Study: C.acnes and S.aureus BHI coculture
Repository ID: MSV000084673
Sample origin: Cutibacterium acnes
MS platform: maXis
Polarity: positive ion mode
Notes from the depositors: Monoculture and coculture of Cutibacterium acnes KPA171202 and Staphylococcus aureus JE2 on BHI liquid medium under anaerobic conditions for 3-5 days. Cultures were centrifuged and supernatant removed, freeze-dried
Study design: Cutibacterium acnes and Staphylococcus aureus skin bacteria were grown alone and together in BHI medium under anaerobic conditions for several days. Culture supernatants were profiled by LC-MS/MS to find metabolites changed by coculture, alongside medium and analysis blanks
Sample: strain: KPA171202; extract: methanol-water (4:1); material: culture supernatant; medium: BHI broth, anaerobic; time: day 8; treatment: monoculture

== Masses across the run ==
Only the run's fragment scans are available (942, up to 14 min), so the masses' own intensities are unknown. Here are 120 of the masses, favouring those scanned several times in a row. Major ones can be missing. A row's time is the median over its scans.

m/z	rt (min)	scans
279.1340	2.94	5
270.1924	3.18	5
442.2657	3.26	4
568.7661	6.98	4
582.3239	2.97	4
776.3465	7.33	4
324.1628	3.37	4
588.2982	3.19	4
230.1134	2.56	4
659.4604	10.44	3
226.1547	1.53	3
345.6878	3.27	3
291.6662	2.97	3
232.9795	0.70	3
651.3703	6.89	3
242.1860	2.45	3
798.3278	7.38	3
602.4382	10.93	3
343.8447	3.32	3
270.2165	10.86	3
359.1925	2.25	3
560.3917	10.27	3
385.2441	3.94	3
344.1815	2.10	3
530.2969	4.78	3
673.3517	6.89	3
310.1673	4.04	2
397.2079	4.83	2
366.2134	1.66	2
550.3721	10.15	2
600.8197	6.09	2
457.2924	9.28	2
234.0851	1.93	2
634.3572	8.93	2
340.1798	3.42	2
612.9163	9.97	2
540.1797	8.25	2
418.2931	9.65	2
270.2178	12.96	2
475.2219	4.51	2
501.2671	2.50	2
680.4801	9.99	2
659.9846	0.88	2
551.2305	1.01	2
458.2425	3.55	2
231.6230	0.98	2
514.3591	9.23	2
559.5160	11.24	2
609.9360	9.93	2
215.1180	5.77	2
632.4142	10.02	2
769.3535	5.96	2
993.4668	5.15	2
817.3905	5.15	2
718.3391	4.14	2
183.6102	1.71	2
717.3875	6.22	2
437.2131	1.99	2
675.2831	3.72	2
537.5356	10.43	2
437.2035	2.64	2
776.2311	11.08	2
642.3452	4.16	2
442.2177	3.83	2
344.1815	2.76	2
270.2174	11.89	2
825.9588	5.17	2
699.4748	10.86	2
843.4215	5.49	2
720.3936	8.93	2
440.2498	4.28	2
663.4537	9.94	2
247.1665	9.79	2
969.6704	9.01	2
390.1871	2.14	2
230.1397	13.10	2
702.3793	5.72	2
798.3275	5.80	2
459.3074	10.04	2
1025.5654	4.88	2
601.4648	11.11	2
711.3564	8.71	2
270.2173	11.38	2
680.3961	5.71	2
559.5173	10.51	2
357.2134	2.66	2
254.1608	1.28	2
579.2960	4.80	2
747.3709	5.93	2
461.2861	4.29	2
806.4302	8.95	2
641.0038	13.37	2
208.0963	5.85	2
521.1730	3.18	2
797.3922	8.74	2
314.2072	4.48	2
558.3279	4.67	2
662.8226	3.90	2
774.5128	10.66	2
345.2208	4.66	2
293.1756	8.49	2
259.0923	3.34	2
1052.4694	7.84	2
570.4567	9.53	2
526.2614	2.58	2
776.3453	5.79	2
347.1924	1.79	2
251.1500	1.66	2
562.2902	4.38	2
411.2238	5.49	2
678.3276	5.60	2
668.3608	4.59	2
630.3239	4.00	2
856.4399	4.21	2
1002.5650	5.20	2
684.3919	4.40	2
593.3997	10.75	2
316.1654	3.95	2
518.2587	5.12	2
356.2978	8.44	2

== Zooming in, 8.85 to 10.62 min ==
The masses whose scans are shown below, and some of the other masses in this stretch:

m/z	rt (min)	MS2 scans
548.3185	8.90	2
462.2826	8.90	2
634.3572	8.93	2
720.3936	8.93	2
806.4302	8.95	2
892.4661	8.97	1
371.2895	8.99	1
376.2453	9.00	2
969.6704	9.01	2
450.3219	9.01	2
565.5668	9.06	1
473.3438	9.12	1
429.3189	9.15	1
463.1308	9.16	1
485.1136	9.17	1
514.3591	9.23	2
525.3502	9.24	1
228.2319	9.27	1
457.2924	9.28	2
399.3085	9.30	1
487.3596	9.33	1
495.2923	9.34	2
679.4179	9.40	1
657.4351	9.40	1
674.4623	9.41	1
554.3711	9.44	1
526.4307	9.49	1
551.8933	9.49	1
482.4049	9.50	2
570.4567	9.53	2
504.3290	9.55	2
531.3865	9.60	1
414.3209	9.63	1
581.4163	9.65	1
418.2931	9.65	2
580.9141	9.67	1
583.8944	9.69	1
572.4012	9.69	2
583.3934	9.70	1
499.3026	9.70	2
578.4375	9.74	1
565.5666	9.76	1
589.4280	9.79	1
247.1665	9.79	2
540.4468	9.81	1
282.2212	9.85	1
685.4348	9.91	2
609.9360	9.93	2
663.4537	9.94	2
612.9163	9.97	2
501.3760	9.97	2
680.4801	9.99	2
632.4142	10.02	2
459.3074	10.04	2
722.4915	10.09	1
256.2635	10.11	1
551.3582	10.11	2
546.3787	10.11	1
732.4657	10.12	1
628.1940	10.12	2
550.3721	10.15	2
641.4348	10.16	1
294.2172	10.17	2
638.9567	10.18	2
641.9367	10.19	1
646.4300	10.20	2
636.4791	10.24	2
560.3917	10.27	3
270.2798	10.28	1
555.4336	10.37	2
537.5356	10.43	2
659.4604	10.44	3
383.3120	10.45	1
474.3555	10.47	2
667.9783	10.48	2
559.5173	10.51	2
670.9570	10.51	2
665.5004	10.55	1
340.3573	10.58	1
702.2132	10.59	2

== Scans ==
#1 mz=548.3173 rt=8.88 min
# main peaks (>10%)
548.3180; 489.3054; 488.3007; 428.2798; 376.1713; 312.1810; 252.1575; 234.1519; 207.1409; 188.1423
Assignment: Unknown.

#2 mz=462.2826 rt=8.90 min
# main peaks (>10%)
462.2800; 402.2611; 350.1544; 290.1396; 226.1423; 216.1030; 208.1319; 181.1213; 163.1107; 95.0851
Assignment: Ion formula probably C24H41NNaO6+. (p = 0.60).
Assigned peaks:
  95.0851 C7H11+
  163.1107 C11H15O+
  181.1213 C11H17O2+
  208.1319 C12H18NO2+
  226.1423 C12H20NO3+
  350.1544 C16H25NNaO6+
  462.2800 C24H41NNaO6+ (precursor)

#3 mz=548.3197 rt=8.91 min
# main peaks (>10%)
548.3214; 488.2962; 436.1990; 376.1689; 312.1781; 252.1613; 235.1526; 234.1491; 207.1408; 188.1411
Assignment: Precursor loses C2H4O2 to 488.2962.

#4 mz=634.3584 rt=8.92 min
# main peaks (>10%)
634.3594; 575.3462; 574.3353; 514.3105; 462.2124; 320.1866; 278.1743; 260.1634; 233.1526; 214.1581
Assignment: Precursor loses C2H4O2 to 574.3353.

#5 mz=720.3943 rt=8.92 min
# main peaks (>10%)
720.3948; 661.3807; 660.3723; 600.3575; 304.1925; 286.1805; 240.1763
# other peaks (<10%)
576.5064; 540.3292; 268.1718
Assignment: Precursor loses C2H4O2 to 660.3723, C6H12O6 to 540.3292.

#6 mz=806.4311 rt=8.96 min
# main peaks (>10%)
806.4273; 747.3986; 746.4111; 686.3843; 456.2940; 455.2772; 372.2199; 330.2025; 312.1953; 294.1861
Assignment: No annotation.

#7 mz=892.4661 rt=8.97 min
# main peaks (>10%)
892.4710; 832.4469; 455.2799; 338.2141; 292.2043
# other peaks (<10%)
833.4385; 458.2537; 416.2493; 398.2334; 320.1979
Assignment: No confident match or formula.

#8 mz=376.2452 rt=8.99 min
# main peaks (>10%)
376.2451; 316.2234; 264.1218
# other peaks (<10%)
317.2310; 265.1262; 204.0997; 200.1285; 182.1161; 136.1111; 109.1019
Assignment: Precursor loses C2H4O2 to 316.2234. Small ions: 136.1111 C9H14N+.

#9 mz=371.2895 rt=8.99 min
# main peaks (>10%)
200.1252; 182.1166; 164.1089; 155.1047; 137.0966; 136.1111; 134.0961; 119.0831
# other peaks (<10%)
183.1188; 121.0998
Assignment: Ion formula probably C20H39N2O4+. This ion alone may not settle the call. (p = 0.74).
Assigned peaks:
  121.0998 C9H13+
  134.0961 C9H12N+
  136.1111 C9H14N+
  182.1166 C10H16NO2+

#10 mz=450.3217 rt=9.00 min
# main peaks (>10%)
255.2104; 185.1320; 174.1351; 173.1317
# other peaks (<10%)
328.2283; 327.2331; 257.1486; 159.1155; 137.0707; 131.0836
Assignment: Small ions: 173.1317 C13H17+, 159.1155 C12H15+.

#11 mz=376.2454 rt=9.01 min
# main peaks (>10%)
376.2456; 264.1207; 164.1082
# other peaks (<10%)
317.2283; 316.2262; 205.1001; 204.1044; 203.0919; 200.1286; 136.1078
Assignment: Ion formula probably C20H35NNaO4+. This scan alone may not settle the call.

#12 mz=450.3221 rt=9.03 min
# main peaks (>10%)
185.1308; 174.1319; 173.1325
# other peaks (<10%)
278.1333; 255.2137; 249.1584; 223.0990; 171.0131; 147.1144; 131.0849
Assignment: Small ions: 173.1325 C13H17+, 131.0849 C10H11+.

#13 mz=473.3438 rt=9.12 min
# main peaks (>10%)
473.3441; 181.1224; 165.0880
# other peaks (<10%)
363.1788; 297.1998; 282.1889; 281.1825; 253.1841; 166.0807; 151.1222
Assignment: Small ions: 151.1222 C9H15N2+.

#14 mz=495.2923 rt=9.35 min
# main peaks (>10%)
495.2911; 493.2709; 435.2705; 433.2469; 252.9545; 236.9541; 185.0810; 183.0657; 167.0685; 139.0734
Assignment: Precursor loses C2H4O2 to 435.2705.

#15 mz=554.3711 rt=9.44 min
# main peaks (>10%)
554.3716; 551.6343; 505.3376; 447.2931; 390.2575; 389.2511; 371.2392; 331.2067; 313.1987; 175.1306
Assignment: Unassigned.

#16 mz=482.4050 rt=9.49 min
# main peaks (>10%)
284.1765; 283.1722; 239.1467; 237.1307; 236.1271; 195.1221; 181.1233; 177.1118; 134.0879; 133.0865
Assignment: Composition C25H56NO7+; not identified further. This scan alone may not settle the call.

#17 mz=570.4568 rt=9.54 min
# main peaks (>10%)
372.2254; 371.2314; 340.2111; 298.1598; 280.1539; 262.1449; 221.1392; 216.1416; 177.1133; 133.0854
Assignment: Ion formula probably C29H64NO9+. (p = 0.58).
Assigned peaks:
  133.0854 C6H13O3+
  177.1133 C11H15NO+•
  221.1392 C13H19NO2+•

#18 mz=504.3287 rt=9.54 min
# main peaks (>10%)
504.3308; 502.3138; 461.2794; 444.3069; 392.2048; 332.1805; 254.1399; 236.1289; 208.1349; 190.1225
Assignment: Precursor loses C2H4O2 to 444.3069.

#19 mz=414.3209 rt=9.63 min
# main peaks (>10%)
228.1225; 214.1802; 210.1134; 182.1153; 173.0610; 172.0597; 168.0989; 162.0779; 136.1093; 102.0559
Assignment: Unassigned.

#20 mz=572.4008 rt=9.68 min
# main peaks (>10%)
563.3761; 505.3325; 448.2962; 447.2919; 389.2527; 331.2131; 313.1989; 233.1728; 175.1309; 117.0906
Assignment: Small ions: 117.0906 C6H13O2+.

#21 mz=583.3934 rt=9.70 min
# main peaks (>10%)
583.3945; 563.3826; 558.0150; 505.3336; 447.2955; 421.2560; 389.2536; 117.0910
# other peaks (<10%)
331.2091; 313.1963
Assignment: Small ions: 117.0910 C6H13O2+.

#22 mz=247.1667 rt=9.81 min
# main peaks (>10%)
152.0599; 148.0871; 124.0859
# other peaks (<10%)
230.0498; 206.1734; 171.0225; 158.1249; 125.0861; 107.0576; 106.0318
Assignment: Composition C12H19N6+; not identified further. This scan alone may not settle the call. (p = 0.93).
Assigned peaks:
  124.0859 C6H10N3+
  148.0871 C8H10N3+ loss of C4H9N3

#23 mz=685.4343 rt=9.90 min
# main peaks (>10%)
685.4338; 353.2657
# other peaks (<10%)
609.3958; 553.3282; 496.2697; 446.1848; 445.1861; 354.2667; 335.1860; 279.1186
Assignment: Ion formula probably C42H63NaO4P+. This ion alone may not settle the call.

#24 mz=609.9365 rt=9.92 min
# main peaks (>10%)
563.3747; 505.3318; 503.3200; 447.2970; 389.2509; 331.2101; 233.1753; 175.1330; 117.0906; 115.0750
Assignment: Small ions: 117.0906 C6H13O2+, 115.0750 C6H11O2+.

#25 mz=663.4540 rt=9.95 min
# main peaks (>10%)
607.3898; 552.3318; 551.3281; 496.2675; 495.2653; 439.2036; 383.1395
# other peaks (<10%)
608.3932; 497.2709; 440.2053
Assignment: Neutral formula C42H63O4P ([M+H]+); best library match Tris(2,4-di-tert-butylphenyl)phosphate, SMILES CC(C)(C)c1ccc(OP(=O)(Oc2ccc(C(C)(C)C)cc2C(C)(C)C)Oc2ccc(C(C)(C)C)cc2C(C)(C)C)c(C(C)(C)C)c1.
Assigned peaks:
  383.1395 C22H24O4P+
  495.2653 C30H40O4P+
  551.3281 C34H48O4P+
  607.3898 C38H56O4P+ loss of C4H8

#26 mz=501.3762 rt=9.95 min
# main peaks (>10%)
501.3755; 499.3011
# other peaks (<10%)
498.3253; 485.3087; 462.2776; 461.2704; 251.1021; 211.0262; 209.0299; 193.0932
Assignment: Ion formula probably C26H54NaO7+. This ion alone may not settle the call.

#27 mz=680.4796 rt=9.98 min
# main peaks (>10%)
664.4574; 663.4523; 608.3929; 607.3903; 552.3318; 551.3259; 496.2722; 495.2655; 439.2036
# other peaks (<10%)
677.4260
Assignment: Comes out with scan 25, and together they fit one molecule, C42H63O4P, as [M+H]+ there and [M+NH4]+ here. [M+NH4]+ of C42H63O4P, probably Tris(2,4-di-tert-butylphenyl)phosphate, CC(C)(C)c1ccc(OP(=O)(Oc2ccc(C(C)(C)C)cc2C(C)(C)C)Oc2ccc(C(C)(C)C)cc2C(C)(C)C)c(C(C)(C)C)c1. (p = 0.80).
Chance of each structure for C42H63O4P [M+NH4]+:
  Tris(2,4-di-tert-butylphenyl)phosphate, CC(C)(C)c1ccc(OP(=O)(Oc2ccc(C(C)(C)C)cc2C(C)(C)C)Oc2ccc(C(C)(C)C)cc2C(C)(C)C)c(C(C)(C)C)c1 (0.80)
  other (0.20)
Assigned peaks:
  495.2655 C30H40O4P+
  496.2722 C30H41O4P+•
  551.3259 C34H48O4P+
  607.3903 C38H56O4P+ loss of C4H11N
  663.4523 C42H64O4P+ loss of NH3
  664.4574 C42H65O4P+•

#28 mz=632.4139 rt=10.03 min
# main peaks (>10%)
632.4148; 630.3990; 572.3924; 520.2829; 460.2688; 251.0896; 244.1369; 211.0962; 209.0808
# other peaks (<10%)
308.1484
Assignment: Ion formula probably C36H58NO8+.

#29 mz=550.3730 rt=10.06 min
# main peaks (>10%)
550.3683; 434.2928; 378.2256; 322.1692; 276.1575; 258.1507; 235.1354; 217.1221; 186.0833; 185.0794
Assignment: Ion formula probably C31H52NO7+. (p = 0.58).
Assigned peaks:
  185.0794 C9H13O4+
  217.1221 C14H17O2+
  235.1354 C17H17N+•
  276.1575 C16H22NO3+
  378.2256 C21H32NO5+
  550.3683 C31H52NO7+ (precursor)

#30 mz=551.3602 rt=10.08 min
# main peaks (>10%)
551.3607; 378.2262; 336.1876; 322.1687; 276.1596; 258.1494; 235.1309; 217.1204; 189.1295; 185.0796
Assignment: Unknown.

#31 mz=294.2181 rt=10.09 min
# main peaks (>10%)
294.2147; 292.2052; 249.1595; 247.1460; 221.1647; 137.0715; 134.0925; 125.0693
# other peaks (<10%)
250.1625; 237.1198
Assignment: Precursor loses C2H7N to 249.1595.

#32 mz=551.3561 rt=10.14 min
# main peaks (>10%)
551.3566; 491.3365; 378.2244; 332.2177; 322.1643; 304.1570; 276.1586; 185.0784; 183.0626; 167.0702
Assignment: Small ions: 167.0702 C9H11O3+.

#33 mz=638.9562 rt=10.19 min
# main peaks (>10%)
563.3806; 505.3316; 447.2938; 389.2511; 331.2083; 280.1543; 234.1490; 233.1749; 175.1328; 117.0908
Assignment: Small ions: 117.0908 C6H13O2+.

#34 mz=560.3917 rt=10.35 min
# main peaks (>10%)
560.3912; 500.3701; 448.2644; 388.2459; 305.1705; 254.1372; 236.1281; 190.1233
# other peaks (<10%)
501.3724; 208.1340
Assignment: Precursor loses C2H4O2 to 500.3701.

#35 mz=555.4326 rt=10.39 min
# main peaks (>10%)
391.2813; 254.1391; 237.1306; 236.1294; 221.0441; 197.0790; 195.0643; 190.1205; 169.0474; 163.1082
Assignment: No confident match or formula.

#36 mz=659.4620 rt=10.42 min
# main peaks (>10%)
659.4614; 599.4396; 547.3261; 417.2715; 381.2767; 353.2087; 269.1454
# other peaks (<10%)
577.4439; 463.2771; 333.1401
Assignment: Ion formula probably C36H64N2NaO7+. The call may need more than this one scan. (p = 0.63).
Assigned peaks:
  269.1454 C11H22N2NaO4+
  333.1401 C15H22N2NaO5+
  577.4439 C35H61O6+ loss of CH3N2NaO
  599.4396 C36H59N2O5+
  659.4614 C36H64N2NaO7+ (precursor)

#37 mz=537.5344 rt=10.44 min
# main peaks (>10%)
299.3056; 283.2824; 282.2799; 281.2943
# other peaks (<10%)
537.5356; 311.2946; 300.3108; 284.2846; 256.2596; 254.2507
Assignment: Ion formula probably C34H69N2O2+. This scan alone may not settle the call.

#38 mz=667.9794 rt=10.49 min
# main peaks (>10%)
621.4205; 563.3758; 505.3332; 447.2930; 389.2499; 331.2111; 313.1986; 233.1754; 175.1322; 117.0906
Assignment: Small ions: 117.0906 C6H13O2+.

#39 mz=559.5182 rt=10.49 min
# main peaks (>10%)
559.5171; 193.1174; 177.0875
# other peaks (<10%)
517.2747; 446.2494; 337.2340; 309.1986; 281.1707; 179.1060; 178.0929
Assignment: [M+Na]+ of C34H68N2O2; a weak lead is N-[2-(hexadecanoylamino)ethyl]hexadecanamide, CCCCCCCCCCCCCCCC(=O)NCCNC(=O)CCCCCCCCCCCCCCC or something close to it. This ion alone may not settle the call. (p = 0.55).
Assigned peaks:
  177.0875 C9H14NaO2+
  179.1060 C11H15O2+
  559.5171 C34H68N2NaO2+ (precursor)

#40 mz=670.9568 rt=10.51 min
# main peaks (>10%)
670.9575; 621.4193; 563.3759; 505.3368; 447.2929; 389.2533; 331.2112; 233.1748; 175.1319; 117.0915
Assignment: No confident match or formula.

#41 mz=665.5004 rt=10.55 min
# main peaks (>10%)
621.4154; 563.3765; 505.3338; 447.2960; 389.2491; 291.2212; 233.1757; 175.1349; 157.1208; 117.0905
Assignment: Small ions: 117.0905 C6H13O2+.

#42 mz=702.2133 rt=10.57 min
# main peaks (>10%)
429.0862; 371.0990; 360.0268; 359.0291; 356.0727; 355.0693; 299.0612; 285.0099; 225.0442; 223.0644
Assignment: Reads as siloxane background ion. (p = 0.95)

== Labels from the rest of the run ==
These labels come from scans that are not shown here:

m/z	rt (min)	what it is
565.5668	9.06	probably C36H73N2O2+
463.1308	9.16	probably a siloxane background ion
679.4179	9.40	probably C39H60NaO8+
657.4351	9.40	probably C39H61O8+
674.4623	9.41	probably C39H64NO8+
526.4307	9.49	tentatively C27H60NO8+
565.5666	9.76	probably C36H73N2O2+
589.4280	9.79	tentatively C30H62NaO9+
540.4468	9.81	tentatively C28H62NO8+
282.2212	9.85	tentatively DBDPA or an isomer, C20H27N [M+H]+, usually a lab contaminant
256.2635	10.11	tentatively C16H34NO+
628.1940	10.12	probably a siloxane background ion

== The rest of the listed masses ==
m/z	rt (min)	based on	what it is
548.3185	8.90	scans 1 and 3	unassigned
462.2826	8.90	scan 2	tentatively C24H41NNaO6+
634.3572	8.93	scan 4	unassigned
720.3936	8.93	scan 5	unassigned
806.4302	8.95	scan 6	unassigned
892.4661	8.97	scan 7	unassigned
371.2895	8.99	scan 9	tentatively C20H39N2O4+
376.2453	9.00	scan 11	tentatively C20H35NNaO4+
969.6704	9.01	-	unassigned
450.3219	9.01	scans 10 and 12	unassigned
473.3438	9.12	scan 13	unassigned
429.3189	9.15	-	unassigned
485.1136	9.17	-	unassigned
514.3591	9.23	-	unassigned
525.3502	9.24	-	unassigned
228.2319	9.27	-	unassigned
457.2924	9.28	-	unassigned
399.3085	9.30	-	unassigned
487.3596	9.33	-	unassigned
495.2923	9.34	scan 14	unassigned
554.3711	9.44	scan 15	unassigned
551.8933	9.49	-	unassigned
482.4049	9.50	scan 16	probably C25H56NO7+
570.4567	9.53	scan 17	tentatively C29H64NO9+
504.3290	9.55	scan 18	unassigned
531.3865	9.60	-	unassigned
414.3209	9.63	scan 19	unassigned
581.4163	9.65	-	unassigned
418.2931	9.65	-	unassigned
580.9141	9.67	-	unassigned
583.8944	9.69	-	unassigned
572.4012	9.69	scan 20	unassigned
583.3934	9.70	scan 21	unassigned
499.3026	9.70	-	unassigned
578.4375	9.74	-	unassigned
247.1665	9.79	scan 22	probably C12H19N6+
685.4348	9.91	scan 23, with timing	probably [M+Na]+ of the molecule that gives 663.4537 (putatively Tris(2,4-di-tert-butylphenyl)phosphate), usually a lab contaminant
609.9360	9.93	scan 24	unassigned
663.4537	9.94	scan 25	putatively Tris(2,4-di-tert-butylphenyl)phosphate, C42H63O4P [M+H]+, usually a lab contaminant
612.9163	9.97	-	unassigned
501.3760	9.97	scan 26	tentatively C26H54NaO7+
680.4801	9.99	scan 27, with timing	probably [M+NH4]+ of the molecule that gives 663.4537 (putatively Tris(2,4-di-tert-butylphenyl)phosphate), usually a lab contaminant
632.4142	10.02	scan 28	tentatively C36H58NO8+
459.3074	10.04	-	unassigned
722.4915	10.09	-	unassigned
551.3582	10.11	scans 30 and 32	unassigned
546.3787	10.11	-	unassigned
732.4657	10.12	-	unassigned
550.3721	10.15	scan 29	tentatively C31H52NO7+
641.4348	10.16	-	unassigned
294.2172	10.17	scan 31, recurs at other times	unassigned (perhaps background, or a peak's tail)
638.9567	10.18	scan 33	unassigned
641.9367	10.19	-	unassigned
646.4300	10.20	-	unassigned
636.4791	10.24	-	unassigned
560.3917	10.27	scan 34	unassigned
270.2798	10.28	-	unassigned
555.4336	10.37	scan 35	unassigned
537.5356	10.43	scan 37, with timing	probably [M+H]+ of the molecule that gives 559.5173 (tentatively N-[2-(hexadecanoylamino)ethyl]hexadecanamide or an isomer), usually a lab contaminant
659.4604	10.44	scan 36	tentatively C36H64N2NaO7+
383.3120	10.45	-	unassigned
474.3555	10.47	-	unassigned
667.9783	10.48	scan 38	unassigned
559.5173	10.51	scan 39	tentatively N-[2-(hexadecanoylamino)ethyl]hexadecanamide or an isomer, C34H68N2O2 [M+Na]+, usually a lab contaminant
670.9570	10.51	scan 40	unassigned
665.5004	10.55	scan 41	unassigned
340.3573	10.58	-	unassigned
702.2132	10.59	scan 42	probably a siloxane background ion

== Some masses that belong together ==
- At 9.94 min, 3 masses probably come from one molecule, putatively Tris(2,4-di-tert-butylphenyl)phosphate (C42H63O4P), usually a lab contaminant: 663.4537 [M+H]+, 685.4348 [M+Na]+ and 680.4801 [M+NH4]+.
- At 10.51 min, 2 masses probably come from one molecule, tentatively N-[2-(hexadecanoylamino)ethyl]hexadecanamide or an isomer (C34H68N2O2), usually a lab contaminant: 559.5173 [M+Na]+ and 537.5356 [M+H]+.